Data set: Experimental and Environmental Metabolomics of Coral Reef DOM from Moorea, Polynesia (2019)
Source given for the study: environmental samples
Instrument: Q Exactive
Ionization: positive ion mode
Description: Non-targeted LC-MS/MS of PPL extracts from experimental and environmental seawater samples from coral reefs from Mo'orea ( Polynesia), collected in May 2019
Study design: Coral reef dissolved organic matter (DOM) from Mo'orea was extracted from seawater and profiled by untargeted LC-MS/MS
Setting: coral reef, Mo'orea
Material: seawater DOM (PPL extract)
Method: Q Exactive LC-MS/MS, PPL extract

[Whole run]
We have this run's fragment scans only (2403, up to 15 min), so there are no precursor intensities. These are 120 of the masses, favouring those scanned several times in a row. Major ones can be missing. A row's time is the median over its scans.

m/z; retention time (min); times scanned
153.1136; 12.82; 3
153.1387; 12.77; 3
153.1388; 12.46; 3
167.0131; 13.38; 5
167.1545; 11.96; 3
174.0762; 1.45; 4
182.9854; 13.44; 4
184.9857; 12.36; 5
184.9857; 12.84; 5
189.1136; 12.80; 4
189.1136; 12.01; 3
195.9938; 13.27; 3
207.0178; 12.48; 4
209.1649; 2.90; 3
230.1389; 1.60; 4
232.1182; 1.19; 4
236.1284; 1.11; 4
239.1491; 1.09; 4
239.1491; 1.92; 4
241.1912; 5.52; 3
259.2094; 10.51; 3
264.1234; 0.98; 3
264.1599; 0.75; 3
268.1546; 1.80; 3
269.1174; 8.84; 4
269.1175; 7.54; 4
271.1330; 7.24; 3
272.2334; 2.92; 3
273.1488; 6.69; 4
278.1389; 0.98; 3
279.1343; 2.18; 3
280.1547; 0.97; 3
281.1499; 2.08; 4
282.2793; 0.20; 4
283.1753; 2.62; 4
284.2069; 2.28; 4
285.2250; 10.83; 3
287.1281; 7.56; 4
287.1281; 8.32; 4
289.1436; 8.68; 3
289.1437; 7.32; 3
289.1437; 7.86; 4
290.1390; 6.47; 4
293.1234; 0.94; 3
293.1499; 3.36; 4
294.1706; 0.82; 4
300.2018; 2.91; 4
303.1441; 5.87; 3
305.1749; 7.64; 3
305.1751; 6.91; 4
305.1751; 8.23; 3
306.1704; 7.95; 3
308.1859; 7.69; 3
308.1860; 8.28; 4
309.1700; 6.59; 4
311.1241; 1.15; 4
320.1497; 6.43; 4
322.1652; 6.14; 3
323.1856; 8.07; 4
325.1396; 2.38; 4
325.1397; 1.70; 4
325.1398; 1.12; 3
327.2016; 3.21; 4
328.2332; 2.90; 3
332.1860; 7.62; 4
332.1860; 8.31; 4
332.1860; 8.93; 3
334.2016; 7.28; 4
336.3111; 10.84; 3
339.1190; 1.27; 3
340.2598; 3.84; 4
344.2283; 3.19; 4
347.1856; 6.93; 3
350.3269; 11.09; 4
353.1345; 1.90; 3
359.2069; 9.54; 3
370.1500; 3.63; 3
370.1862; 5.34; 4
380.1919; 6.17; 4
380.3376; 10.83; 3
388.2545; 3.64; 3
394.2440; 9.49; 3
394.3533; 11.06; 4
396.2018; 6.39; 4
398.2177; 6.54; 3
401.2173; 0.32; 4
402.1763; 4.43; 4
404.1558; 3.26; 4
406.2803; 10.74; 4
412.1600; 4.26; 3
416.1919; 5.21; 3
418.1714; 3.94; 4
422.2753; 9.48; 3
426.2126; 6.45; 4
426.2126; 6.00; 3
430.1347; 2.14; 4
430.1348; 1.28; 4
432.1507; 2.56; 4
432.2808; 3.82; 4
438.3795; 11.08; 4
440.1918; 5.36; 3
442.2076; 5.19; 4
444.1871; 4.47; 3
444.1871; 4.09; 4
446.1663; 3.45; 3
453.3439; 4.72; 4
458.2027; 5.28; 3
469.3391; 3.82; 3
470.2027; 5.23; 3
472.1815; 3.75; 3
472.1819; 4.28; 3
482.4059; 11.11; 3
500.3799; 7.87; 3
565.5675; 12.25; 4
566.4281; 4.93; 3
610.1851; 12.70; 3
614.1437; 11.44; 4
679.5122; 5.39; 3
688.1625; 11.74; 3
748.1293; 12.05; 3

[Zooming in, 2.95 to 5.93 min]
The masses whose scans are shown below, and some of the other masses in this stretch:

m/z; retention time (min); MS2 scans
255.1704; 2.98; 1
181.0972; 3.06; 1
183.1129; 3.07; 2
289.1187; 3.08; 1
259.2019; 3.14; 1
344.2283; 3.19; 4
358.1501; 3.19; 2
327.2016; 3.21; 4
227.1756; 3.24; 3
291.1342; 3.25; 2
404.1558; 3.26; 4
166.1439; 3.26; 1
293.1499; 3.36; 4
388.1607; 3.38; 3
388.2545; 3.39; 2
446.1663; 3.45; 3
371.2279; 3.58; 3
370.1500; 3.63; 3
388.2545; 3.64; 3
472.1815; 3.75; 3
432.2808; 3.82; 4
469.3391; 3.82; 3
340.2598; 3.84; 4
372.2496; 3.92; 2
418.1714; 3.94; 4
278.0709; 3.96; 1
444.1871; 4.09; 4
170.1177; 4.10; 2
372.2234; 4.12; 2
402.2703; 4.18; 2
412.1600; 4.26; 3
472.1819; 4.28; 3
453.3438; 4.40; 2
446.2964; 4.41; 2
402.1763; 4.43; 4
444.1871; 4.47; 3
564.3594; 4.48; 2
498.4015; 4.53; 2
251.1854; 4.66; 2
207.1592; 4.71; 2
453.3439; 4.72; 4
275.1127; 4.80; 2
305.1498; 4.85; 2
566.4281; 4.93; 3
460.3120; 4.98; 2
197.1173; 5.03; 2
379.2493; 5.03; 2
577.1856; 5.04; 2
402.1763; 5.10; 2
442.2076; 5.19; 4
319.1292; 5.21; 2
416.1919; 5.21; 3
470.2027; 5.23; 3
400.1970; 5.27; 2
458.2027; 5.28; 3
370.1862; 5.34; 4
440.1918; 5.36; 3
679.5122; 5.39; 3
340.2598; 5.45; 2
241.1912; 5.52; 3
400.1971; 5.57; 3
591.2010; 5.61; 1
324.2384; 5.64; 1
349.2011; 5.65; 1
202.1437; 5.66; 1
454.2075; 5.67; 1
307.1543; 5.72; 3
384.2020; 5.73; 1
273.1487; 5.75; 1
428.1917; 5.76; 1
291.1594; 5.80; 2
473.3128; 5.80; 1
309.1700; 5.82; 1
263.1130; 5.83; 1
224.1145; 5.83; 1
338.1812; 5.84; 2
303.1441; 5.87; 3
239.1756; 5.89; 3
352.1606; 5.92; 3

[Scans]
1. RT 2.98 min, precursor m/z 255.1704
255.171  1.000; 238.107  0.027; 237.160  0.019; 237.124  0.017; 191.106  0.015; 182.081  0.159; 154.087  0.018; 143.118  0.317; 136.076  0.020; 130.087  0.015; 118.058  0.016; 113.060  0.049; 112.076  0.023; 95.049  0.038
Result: Level 4: C13H22N2O3 | [M+H]+.
Peak assignments: 255.171 precursor; 237.160 C13H21N2O2+ (loss of H2O); 191.106 C12H15O2+; 182.081 C9H12NO3+ (loss of C4H11N); 154.087 C8H12NO2+; 143.118 C7H15N2O+; 136.076 C8H10NO+; 130.087 C6H12NO2+; 113.060 C6H9O2+; 112.076 C6H10NO+; 95.049 C6H7O+

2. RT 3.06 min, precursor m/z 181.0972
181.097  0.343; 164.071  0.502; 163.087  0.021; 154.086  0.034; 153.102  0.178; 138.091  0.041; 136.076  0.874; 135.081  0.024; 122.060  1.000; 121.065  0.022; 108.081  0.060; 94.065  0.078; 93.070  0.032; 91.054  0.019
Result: The ion is C9H13N2O2+. (p = 0.99).
Peak assignments: 181.097 precursor; 164.071 C9H10NO2+ (loss of NH3); 153.102 C8H13N2O+ (loss of CO); 138.091 C8H12NO+ (loss of HNCO); 136.076 C8H10NO+ (loss of CH3NO); 122.060 C7H8NO+ (loss of C2H5NO); 108.081 C7H10N+ (loss of C2H3NO2); 94.065 C6H8N+ (loss of C3H5NO2)

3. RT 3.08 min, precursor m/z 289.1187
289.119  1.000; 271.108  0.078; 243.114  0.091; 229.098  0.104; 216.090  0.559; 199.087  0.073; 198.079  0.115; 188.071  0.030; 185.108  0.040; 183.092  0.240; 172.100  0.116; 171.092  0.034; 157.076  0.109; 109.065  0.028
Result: Likely formula C15H16N2O4 ([M+H]+, ion C15H17N2O4+). (p = 0.78).
Peak assignments: 289.119 precursor; 271.108 C15H15N2O3+ (loss of H2O); 243.114 C14H15N2O2+ (loss of CH2O2); 229.098 C13H13N2O2+ (loss of C2H4O2); 216.090 C12H12N2O2+•; 199.087 C12H11N2O+ (loss of C3H6O3); 198.079 C12H10N2O+•; 188.071 C11H10NO2+; 185.108 C12H13N2+; 183.092 C12H11N2+; 172.100 C11H12N2+•; 171.092 C11H11N2+; 157.076 C10H9N2+; 109.065 C7H9O+

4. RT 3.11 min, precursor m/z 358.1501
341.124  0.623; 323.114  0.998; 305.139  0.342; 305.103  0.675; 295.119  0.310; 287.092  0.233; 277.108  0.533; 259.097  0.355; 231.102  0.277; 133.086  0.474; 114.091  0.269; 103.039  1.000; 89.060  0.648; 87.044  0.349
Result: The ion is C16H24NO8+. (p = 1.00).
Peak assignments: 341.124 C16H21O8+ (loss of NH3); 323.114 C16H19O7+ (loss of H2O + NH3); 305.103 C16H17O6+ (loss of 2 H2O + NH3); 295.119 C15H19O6+ (loss of CH5NO2); 287.092 C16H15O5+; 277.108 C15H17O5+; 259.097 C15H15O4+; 231.102 C14H15O3+; 133.086 C6H13O3+; 103.039 C4H7O3+; 89.060 C4H9O2+; 87.044 C4H7O2+

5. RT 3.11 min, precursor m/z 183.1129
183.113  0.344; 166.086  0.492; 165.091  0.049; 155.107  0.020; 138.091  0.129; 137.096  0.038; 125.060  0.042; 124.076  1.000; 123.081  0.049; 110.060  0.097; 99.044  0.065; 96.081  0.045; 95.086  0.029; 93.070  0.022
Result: Likely formula C9H14N2O2 ([M+H]+, ion C9H15N2O2+). (p = 0.81).
Peak assignments: 183.113 precursor; 166.086 C9H12NO2+ (loss of NH3); 138.091 C8H12NO+ (loss of CH3NO); 125.060 C7H9O2+ (loss of C2H6N2); 124.076 C7H10NO+ (loss of C2H5NO); 123.081 C8H11O+ (loss of CH4N2O); 110.060 C6H8NO+ (loss of C3H7NO); 99.044 C5H7O2+ (loss of C4H8N2); 96.081 C6H10N+ (loss of C3H5NO2)

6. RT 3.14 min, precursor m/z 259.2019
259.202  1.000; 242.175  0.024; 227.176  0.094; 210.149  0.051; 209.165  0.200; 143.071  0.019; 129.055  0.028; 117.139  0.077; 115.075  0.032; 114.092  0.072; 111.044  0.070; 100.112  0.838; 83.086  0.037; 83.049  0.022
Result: Likely formula C13H26N2O3 ([M+H]+, ion C13H27N2O3+). (p = 0.99). Class: Fatty Acyls.
Candidates for C13H26N2O3 [M+H]+, with the chance of each: methyl 6-(6-aminohexylamino)-6-oxohexanoate, COC(=O)CCCCC(=O)NCCCCCCN: 0.45; 7-(6-aminohexylamino)-7-oxoheptanoic acid, NCCCCCCNC(=O)CCCCCC(=O)O: 0.18; not listed: 0.37
Peak assignments: 259.202 precursor; 227.176 C12H23N2O2+ (loss of CH4O); 210.149 C12H20NO2+; 209.165 C12H21N2O+; 117.139 C6H17N2+; 114.092 C6H12NO+; 111.044 C6H7O2+; 100.112 C6H14N+; 83.086 C6H11+

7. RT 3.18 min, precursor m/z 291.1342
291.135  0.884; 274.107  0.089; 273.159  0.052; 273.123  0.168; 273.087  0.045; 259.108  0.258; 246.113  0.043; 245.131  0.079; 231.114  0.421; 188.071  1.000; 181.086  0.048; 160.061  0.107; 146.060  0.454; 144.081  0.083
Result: The ion is C15H19N2O4+. (p = 1.00).
Peak assignments: 291.135 precursor; 274.107 C15H16NO4+ (loss of NH3); 273.123 C15H17N2O3+ (loss of H2O); 259.108 C14H15N2O3+ (loss of CH4O); 246.113 C14H16NO3+ (loss of CH3NO); 231.114 C13H15N2O2+ (loss of C2H4O2); 188.071 C11H10NO2+; 181.086 C10H13O3+; 160.061 C6H10NO4+; 146.060 C9H8NO+; 144.081 C10H10N+

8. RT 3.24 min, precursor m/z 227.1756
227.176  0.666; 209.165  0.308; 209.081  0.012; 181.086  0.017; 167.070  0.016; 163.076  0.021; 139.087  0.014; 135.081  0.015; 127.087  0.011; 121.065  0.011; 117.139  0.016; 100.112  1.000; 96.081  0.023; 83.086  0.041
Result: The ion is C12H23N2O2+. (p = 1.00).
Peak assignments: 227.176 precursor; 209.165 C12H21N2O+ (loss of H2O); 100.112 C6H14N+; 83.086 C6H11+

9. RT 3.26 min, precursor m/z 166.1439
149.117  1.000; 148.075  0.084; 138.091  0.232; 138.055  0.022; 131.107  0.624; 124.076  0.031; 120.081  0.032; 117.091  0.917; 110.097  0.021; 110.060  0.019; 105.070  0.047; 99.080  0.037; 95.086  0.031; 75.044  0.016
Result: Likely formula C7H16O3 ([M+NH4]+, ion C7H20NO3+). (p = 0.95).
Peak assignments: 149.117 C7H17O3+ (loss of NH3); 131.107 C7H15O2+ (loss of H2O + NH3); 117.091 C6H13O2+

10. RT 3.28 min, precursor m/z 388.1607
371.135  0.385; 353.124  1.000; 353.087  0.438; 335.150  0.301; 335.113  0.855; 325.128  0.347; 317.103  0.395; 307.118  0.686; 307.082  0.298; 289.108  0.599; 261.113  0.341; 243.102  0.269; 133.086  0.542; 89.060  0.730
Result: Likely formula C17H22O9 ([M+NH4]+, ion C17H26NO9+). (p = 0.97).
Peak assignments: 371.135 C17H23O9+ (loss of NH3); 353.124 C17H21O8+ (loss of H2O + NH3); 335.113 C17H19O7+ (loss of 2 H2O + NH3); 325.128 C16H21O7+ (loss of CH5NO2); 317.103 C17H17O6+; 307.118 C16H19O6+; 307.082 C15H15O7+; 289.108 C16H17O5+; 261.113 C15H17O4+; 243.102 C15H15O3+; 133.086 C6H13O3+; 89.060 C4H9O2+

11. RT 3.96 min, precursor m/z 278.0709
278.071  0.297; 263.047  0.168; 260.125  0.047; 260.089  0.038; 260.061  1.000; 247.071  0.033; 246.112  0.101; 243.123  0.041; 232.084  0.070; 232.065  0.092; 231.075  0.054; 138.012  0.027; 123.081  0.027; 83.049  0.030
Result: Best ion formula, uncertain: C11H12N5O2S+. (p = 0.63).
Peak assignments: 278.071 precursor; 263.047 C10H9N5O2S+•; 260.061 C11H10N5OS+ (loss of H2O); 232.084 C10H10N5O2+ (loss of CH2S); 232.065 C10H10N5S+ (loss of CH2O2)

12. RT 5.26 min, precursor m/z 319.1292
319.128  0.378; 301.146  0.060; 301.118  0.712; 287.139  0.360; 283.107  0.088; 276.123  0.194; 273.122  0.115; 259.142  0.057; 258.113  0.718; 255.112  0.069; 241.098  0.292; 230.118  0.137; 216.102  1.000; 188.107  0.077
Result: The ion is C16H19N2O5+. (p = 0.98).
Peak assignments: 319.128 precursor; 301.118 C16H17N2O4+ (loss of H2O); 283.107 C16H15N2O3+ (loss of 2 H2O); 276.123 C15H18NO4+ (loss of HNCO); 258.113 C15H16NO3+ (loss of CH3NO2); 255.112 C15H15N2O2+ (loss of CH2O2 + H2O); 241.098 C14H13N2O2+ (loss of C2H6O3); 230.118 C14H16NO2+ (loss of C2H3NO3); 216.102 C13H14NO2+; 188.107 C12H14NO+

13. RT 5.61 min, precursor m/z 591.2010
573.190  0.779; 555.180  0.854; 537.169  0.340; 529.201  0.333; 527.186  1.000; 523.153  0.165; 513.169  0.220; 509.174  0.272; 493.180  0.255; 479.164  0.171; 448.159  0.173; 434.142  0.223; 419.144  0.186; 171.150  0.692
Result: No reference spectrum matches. Candidate ion formulas, none certain: C22H36N2NaO15+ 0.78; C28H35N2O10S+ 0.19. Top candidate: [M+Na]+ of C22H36N2O15. Under C22H36N2NaO15+: fragments: 573.190 C22H34N2NaO14+, 529.201 C21H34N2NaO12+, 527.186 C21H32N2NaO12+, 513.169 C20H30N2NaO12+, 171.150 C9H19N2O+. Precursor loses H2O to 573.190, 2 H2O to 555.180, 3 H2O to 537.169, CH2O2 + H2O to 527.186.

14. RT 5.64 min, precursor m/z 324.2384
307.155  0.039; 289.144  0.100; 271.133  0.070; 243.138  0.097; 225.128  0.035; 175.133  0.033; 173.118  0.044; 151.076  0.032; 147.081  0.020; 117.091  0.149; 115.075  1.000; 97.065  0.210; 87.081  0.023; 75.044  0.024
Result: Likely formula C15H30O6 ([M+NH4]+, ion C15H34NO6+). (p = 0.99).
Peak assignments: 173.118 C9H17O3+; 117.091 C6H13O2+; 115.075 C6H11O2+; 97.065 C6H9O+

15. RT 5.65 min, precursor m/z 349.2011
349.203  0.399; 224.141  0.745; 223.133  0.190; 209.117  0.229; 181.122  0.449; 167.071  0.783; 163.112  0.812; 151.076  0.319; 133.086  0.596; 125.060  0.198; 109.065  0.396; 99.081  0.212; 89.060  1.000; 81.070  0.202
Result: The ion is C20H29O5+. (p = 1.00).
Peak assignments: 349.203 precursor; 224.141 C13H20O3+•; 223.133 C13H19O3+; 209.117 C12H17O3+; 181.122 C11H17O2+; 167.071 C9H11O3+; 163.112 C11H15O+; 151.076 C9H11O2+; 125.060 C7H9O2+; 109.065 C7H9O+; 99.081 C6H11O+; 81.070 C6H9+

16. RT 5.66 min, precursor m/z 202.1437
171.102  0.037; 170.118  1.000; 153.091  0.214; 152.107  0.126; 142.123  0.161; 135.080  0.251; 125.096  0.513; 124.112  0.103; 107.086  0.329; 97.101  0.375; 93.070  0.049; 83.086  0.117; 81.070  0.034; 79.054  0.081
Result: Likely formula C10H19NO3 ([M+H]+, ion C10H20NO3+). (p = 0.99).
Candidates for C10H19NO3 [M+H]+, with the chance of each: methyl 9-amino-9-oxononanoate, COC(=O)CCCCCCCC(N)=O: 0.42; 10-amino-10-oxodecanoic acid, NC(=O)CCCCCCCCC(=O)O: 0.03; 8-amino-3,6-dimethyl-8-oxooctanoic acid, CC(CCC(C)CC(=O)O)CC(N)=O: 0.03; not listed: 0.52
Peak assignments: 170.118 C9H16NO2+ (loss of CH4O); 153.091 C9H13O2+; 152.107 C9H14NO+; 142.123 C8H16NO+ (loss of C2H4O2); 135.080 C9H11O+; 125.096 C8H13O+ (loss of C2H7NO2); 124.112 C8H14N+ (loss of C2H6O3); 107.086 C8H11+; 97.101 C7H13+; 93.070 C7H9+; 83.086 C6H11+; 79.054 C6H7+

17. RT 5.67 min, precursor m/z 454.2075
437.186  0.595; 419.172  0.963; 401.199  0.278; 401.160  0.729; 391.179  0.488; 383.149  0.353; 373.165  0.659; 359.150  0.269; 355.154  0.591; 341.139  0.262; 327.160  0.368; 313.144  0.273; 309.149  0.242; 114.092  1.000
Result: The ion is C22H32NO9+. (p = 0.98).
Peak assignments: 419.172 C22H27O8+ (loss of H2O + NH3); 401.160 C22H25O7+ (loss of 2 H2O + NH3); 383.149 C22H23O6+; 373.165 C21H25O6+; 359.150 C20H23O6+; 355.154 C21H23O5+; 341.139 C20H21O5+; 327.160 C20H23O4+; 313.144 C19H21O4+; 309.149 C20H21O3+

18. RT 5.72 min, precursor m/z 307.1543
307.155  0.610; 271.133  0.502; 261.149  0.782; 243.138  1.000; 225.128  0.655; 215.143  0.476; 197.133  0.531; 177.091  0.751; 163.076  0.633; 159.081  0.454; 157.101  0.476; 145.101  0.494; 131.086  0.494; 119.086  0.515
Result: The ion is C17H23O5+. (p = 1.00).
Peak assignments: 307.155 precursor; 271.133 C17H19O3+ (loss of 2 H2O); 261.149 C16H21O3+ (loss of CH2O2); 243.138 C16H19O2+ (loss of CH2O2 + H2O); 225.128 C16H17O+; 215.143 C15H19O+ (loss of C2H4O4); 197.133 C15H17+; 177.091 C11H13O2+; 163.076 C10H11O2+; 159.081 C11H11O+; 157.101 C12H13+; 145.101 C11H13+; 131.086 C10H11+; 119.086 C9H11+

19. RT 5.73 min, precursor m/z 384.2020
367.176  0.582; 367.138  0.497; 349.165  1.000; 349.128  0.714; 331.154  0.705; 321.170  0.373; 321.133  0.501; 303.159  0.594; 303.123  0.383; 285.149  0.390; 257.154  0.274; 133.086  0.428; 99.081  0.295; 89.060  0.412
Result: Likely formula C19H26O7 ([M+NH4]+, ion C19H30NO7+). (p = 0.96).
Peak assignments: 367.176 C19H27O7+ (loss of NH3); 349.165 C19H25O6+ (loss of H2O + NH3); 331.154 C19H23O5+ (loss of 2 H2O + NH3); 321.170 C18H25O5+ (loss of CH5NO2); 321.133 C17H21O6+; 303.159 C18H23O4+; 303.123 C17H19O5+; 285.149 C18H21O3+; 257.154 C17H21O2+; 133.086 C6H13O3+; 99.081 C6H11O+; 89.060 C4H9O2+

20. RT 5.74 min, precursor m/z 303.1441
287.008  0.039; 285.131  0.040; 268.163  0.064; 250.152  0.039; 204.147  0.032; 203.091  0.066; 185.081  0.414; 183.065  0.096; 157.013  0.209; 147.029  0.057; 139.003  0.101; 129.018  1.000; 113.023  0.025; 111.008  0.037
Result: The ion is C14H23O7+. (p = 1.00).
Peak assignments: 203.091 C9H15O5+; 185.081 C9H13O4+; 183.065 C9H11O4+; 157.013 C6H5O5+; 147.029 C5H7O5+; 129.018 C5H5O4+

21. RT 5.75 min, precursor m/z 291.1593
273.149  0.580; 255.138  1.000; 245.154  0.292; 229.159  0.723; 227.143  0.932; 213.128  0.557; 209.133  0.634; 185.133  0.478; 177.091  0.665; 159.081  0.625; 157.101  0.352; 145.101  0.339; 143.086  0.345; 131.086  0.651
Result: The ion is C17H23O4+. (p = 1.00).
Peak assignments: 273.149 C17H21O3+ (loss of H2O); 255.138 C17H19O2+ (loss of 2 H2O); 245.154 C16H21O2+ (loss of CH2O2); 229.159 C16H21O+ (loss of CH2O3); 227.143 C16H19O+ (loss of CH2O2 + H2O); 213.128 C15H17O+ (loss of C2H6O3); 209.133 C16H17+; 185.133 C14H17+; 177.091 C11H13O2+; 159.081 C11H11O+; 157.101 C12H13+; 145.101 C11H13+; 143.086 C11H11+; 131.086 C10H11+

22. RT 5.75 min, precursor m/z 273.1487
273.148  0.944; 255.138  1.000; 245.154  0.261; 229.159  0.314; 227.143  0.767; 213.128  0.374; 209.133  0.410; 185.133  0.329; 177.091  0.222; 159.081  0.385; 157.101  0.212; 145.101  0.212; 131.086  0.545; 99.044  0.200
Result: The ion is C17H21O3+. (p = 0.99).
Peak assignments: 273.148 precursor; 255.138 C17H19O2+ (loss of H2O); 245.154 C16H21O2+ (loss of CO); 229.159 C16H21O+ (loss of CO2); 227.143 C16H19O+ (loss of CH2O2); 213.128 C15H17O+ (loss of C2H4O2); 209.133 C16H17+ (loss of CH2O2 + H2O); 185.133 C14H17+ (loss of C3H4O3); 177.091 C11H13O2+ (loss of C6H8O); 159.081 C11H11O+; 157.101 C12H13+; 145.101 C11H13+; 131.086 C10H11+; 99.044 C5H7O2+

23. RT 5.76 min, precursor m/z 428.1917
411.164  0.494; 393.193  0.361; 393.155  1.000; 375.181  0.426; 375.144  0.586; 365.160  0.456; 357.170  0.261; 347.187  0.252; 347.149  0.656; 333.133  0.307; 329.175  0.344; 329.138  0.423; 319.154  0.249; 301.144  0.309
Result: Likely formula C20H26O9 ([M+NH4]+, ion C20H30NO9+). (p = 0.96).
Peak assignments: 411.164 C20H27O9+ (loss of NH3); 393.155 C20H25O8+ (loss of H2O + NH3); 375.144 C20H23O7+ (loss of 2 H2O + NH3); 365.160 C19H25O7+ (loss of CH5NO2); 347.149 C19H23O6+; 333.133 C18H21O6+; 329.138 C19H21O5+; 319.154 C18H23O5+; 301.144 C18H21O4+

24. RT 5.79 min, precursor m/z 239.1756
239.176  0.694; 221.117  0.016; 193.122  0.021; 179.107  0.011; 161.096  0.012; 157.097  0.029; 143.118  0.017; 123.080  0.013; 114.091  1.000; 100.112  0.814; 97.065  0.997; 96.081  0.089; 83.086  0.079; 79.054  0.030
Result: Likely formula C13H22N2O2 ([M+H]+, ion C13H23N2O2+). (p = 0.87).
Candidates for C13H22N2O2 [M+H]+, with the chance of each: 1-cyclohexyl-3-(4-oxocyclohexyl)urea, O=C1CCC(NC(=O)NC2CCCCC2)CC1: 0.27; not listed: 0.73
Peak assignments: 239.176 precursor; 114.091 C6H12NO+; 100.112 C6H14N+; 97.065 C6H9O+; 96.081 C6H10N+; 83.086 C6H11+

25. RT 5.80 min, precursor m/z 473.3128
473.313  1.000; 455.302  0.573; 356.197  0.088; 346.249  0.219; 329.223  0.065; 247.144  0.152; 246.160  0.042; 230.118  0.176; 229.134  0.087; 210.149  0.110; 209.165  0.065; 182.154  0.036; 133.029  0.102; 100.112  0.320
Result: Likely formula C26H40N4O4 ([M+H]+, ion C26H41N4O4+). (p = 0.98).
Peak assignments: 473.313 precursor; 455.302 C26H39N4O3+ (loss of H2O); 356.197 C20H26N3O3+; 346.249 C20H32N3O2+; 329.223 C20H29N2O2+; 247.144 C14H19N2O2+; 246.160 C14H20N3O+; 230.118 C14H16NO2+; 229.134 C14H17N2O+; 210.149 C12H20NO2+; 209.165 C12H21N2O+; 182.154 C11H20NO+; 133.029 C8H5O2+; 100.112 C6H14N+

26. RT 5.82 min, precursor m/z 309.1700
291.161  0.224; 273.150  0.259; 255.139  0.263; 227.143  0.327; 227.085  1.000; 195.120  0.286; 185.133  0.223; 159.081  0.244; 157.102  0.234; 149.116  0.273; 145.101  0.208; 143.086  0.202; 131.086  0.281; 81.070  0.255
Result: Likely formula C17H24O5 ([M+H]+, ion C17H25O5+). (p = 0.85).
Peak assignments: 273.150 C17H21O3+ (loss of 2 H2O); 255.139 C17H19O2+ (loss of 3 H2O); 227.143 C16H19O+; 185.133 C14H17+; 159.081 C11H11O+; 157.102 C12H13+; 145.101 C11H13+; 143.086 C11H11+; 131.086 C10H11+; 81.070 C6H9+

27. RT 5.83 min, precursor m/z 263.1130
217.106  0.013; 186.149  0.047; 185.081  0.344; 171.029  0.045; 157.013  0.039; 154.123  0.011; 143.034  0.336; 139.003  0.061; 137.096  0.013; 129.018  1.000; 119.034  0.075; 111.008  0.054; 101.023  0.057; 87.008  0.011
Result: Likely formula C11H18O7 ([M+H]+, ion C11H19O7+). (p = 1.00).
Candidates for C11H18O7 [M+H]+, with the chance of each: CCCCOC(=O)CC(O)(CC(=O)OC)C(=O)O (in silico): 0.05; CCCCOC(=O)CC(O)(CC(=O)O)C(=O)OC (in silico): 0.04; CCCOC(=O)CC(O)(CC(=O)OC)C(=O)OC: 0.03; not listed: 0.88
Peak assignments: 185.081 C9H13O4+ (loss of C2H6O3); 143.034 C6H7O4+; 129.018 C5H5O4+; 119.034 C4H7O4+; 111.008 C5H3O3+; 101.023 C4H5O3+

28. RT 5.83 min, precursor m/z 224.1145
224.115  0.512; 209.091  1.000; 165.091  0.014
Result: Likely formula C9H13N5O2 ([M+H]+, ion C9H14N5O2+). (p = 0.83).
Peak assignments: 224.115 precursor; 209.091 C8H11N5O2+•

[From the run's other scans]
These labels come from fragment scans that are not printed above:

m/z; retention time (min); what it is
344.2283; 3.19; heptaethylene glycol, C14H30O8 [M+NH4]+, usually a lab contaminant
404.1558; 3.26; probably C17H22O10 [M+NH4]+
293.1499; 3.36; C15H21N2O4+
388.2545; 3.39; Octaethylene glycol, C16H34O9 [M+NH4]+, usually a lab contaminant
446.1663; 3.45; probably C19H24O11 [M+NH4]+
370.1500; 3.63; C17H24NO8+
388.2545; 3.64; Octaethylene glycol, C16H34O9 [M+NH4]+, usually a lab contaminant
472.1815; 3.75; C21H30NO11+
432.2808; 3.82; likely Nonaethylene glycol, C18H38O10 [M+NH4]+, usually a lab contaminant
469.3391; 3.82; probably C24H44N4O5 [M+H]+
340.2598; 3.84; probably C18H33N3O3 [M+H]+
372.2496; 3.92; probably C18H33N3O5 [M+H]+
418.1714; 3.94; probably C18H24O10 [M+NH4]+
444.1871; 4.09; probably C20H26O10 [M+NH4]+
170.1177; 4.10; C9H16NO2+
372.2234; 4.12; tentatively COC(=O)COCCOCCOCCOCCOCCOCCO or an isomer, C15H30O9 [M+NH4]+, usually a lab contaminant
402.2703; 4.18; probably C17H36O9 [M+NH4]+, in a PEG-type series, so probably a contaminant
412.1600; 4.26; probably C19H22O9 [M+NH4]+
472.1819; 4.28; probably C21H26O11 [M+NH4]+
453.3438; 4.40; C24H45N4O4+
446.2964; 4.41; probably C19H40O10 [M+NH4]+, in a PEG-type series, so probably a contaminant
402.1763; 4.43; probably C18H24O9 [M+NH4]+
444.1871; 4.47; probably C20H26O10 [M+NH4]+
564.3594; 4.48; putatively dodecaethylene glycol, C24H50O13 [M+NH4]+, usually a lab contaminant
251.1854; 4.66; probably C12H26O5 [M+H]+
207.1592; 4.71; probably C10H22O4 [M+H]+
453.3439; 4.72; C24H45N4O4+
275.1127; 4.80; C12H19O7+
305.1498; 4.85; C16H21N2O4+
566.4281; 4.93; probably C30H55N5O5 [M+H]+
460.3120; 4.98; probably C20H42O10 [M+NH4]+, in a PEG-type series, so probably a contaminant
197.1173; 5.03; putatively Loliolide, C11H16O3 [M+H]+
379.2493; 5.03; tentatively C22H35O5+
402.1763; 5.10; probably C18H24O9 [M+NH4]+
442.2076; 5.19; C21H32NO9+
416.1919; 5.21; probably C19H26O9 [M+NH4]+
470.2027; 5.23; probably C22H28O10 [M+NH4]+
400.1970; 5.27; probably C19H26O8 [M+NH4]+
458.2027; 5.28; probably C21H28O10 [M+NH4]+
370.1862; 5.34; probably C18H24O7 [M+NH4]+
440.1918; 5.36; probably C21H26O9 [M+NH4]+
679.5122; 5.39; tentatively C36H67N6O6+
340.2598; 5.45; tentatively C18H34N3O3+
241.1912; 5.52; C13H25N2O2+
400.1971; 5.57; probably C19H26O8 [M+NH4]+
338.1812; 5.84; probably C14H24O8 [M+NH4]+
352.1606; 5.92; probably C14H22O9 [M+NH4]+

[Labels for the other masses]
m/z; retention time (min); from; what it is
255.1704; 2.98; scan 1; probably C13H22N2O3 [M+H]+
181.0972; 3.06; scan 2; C9H13N2O2+
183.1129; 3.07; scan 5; probably C9H14N2O2 [M+H]+
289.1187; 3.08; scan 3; probably C15H16N2O4 [M+H]+
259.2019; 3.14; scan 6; probably C13H26N2O3 [M+H]+
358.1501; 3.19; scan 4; C16H24NO8+
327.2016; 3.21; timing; probably [M+H]+ of the molecule that gives 344.2283 (heptaethylene glycol), usually a lab contaminant
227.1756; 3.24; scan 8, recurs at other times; C12H23N2O2+ (perhaps background, or a peak's tail)
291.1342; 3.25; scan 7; C15H19N2O4+
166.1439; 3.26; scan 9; probably C7H16O3 [M+NH4]+
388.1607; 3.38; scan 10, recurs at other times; probably C17H22O9 [M+NH4]+ (perhaps background, or a peak's tail)
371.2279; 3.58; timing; probably [M+H]+ of the molecule that gives 388.2545 (Octaethylene glycol), usually a lab contaminant
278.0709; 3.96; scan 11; tentatively C11H12N5O2S+
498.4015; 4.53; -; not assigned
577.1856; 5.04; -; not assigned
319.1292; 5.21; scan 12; C16H19N2O5+
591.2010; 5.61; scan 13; not assigned
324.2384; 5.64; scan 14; probably C15H30O6 [M+NH4]+
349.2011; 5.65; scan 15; C20H29O5+
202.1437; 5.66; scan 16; probably C10H19NO3 [M+H]+
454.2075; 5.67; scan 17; C22H32NO9+
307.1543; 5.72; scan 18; C17H23O5+
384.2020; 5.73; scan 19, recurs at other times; probably C19H26O7 [M+NH4]+ (perhaps background, or a peak's tail)
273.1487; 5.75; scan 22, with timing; probably [M+H-2H2O]+ of the molecule that gives 309.1700 (C17H24O5)
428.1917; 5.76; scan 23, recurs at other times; probably C20H26O9 [M+NH4]+ (perhaps background, or a peak's tail)
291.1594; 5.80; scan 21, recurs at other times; C17H23O4+ (perhaps background, or a peak's tail)
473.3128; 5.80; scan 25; probably C26H40N4O4 [M+H]+
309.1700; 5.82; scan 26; probably C17H24O5 [M+H]+
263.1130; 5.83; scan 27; probably C11H18O7 [M+H]+
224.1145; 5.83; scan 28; probably C9H13N5O2 [M+H]+
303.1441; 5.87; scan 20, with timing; probably [M+H-H2O]+ of the molecule that gives 338.1812 (C14H24O8)
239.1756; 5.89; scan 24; probably C13H22N2O2 [M+H]+

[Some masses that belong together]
- At 3.19 min, 2 masses probably come from one molecule, heptaethylene glycol (C14H30O8), usually a lab contaminant: 344.2283 [M+NH4]+ and 327.2016 [M+H]+.
- At 3.64 min, 2 masses probably come from one molecule, Octaethylene glycol (C16H34O9), usually a lab contaminant: 388.2545 [M+NH4]+ and 371.2279 [M+H]+.
- At 5.82 min, 2 masses probably come from one molecule, C17H24O5: 309.1700 [M+H]+ and 273.1487 [M+H-2H2O]+.
- At 5.84 min, 2 masses probably come from one molecule, C14H24O8: 338.1812 [M+NH4]+ and 303.1441 [M+H-H2O]+.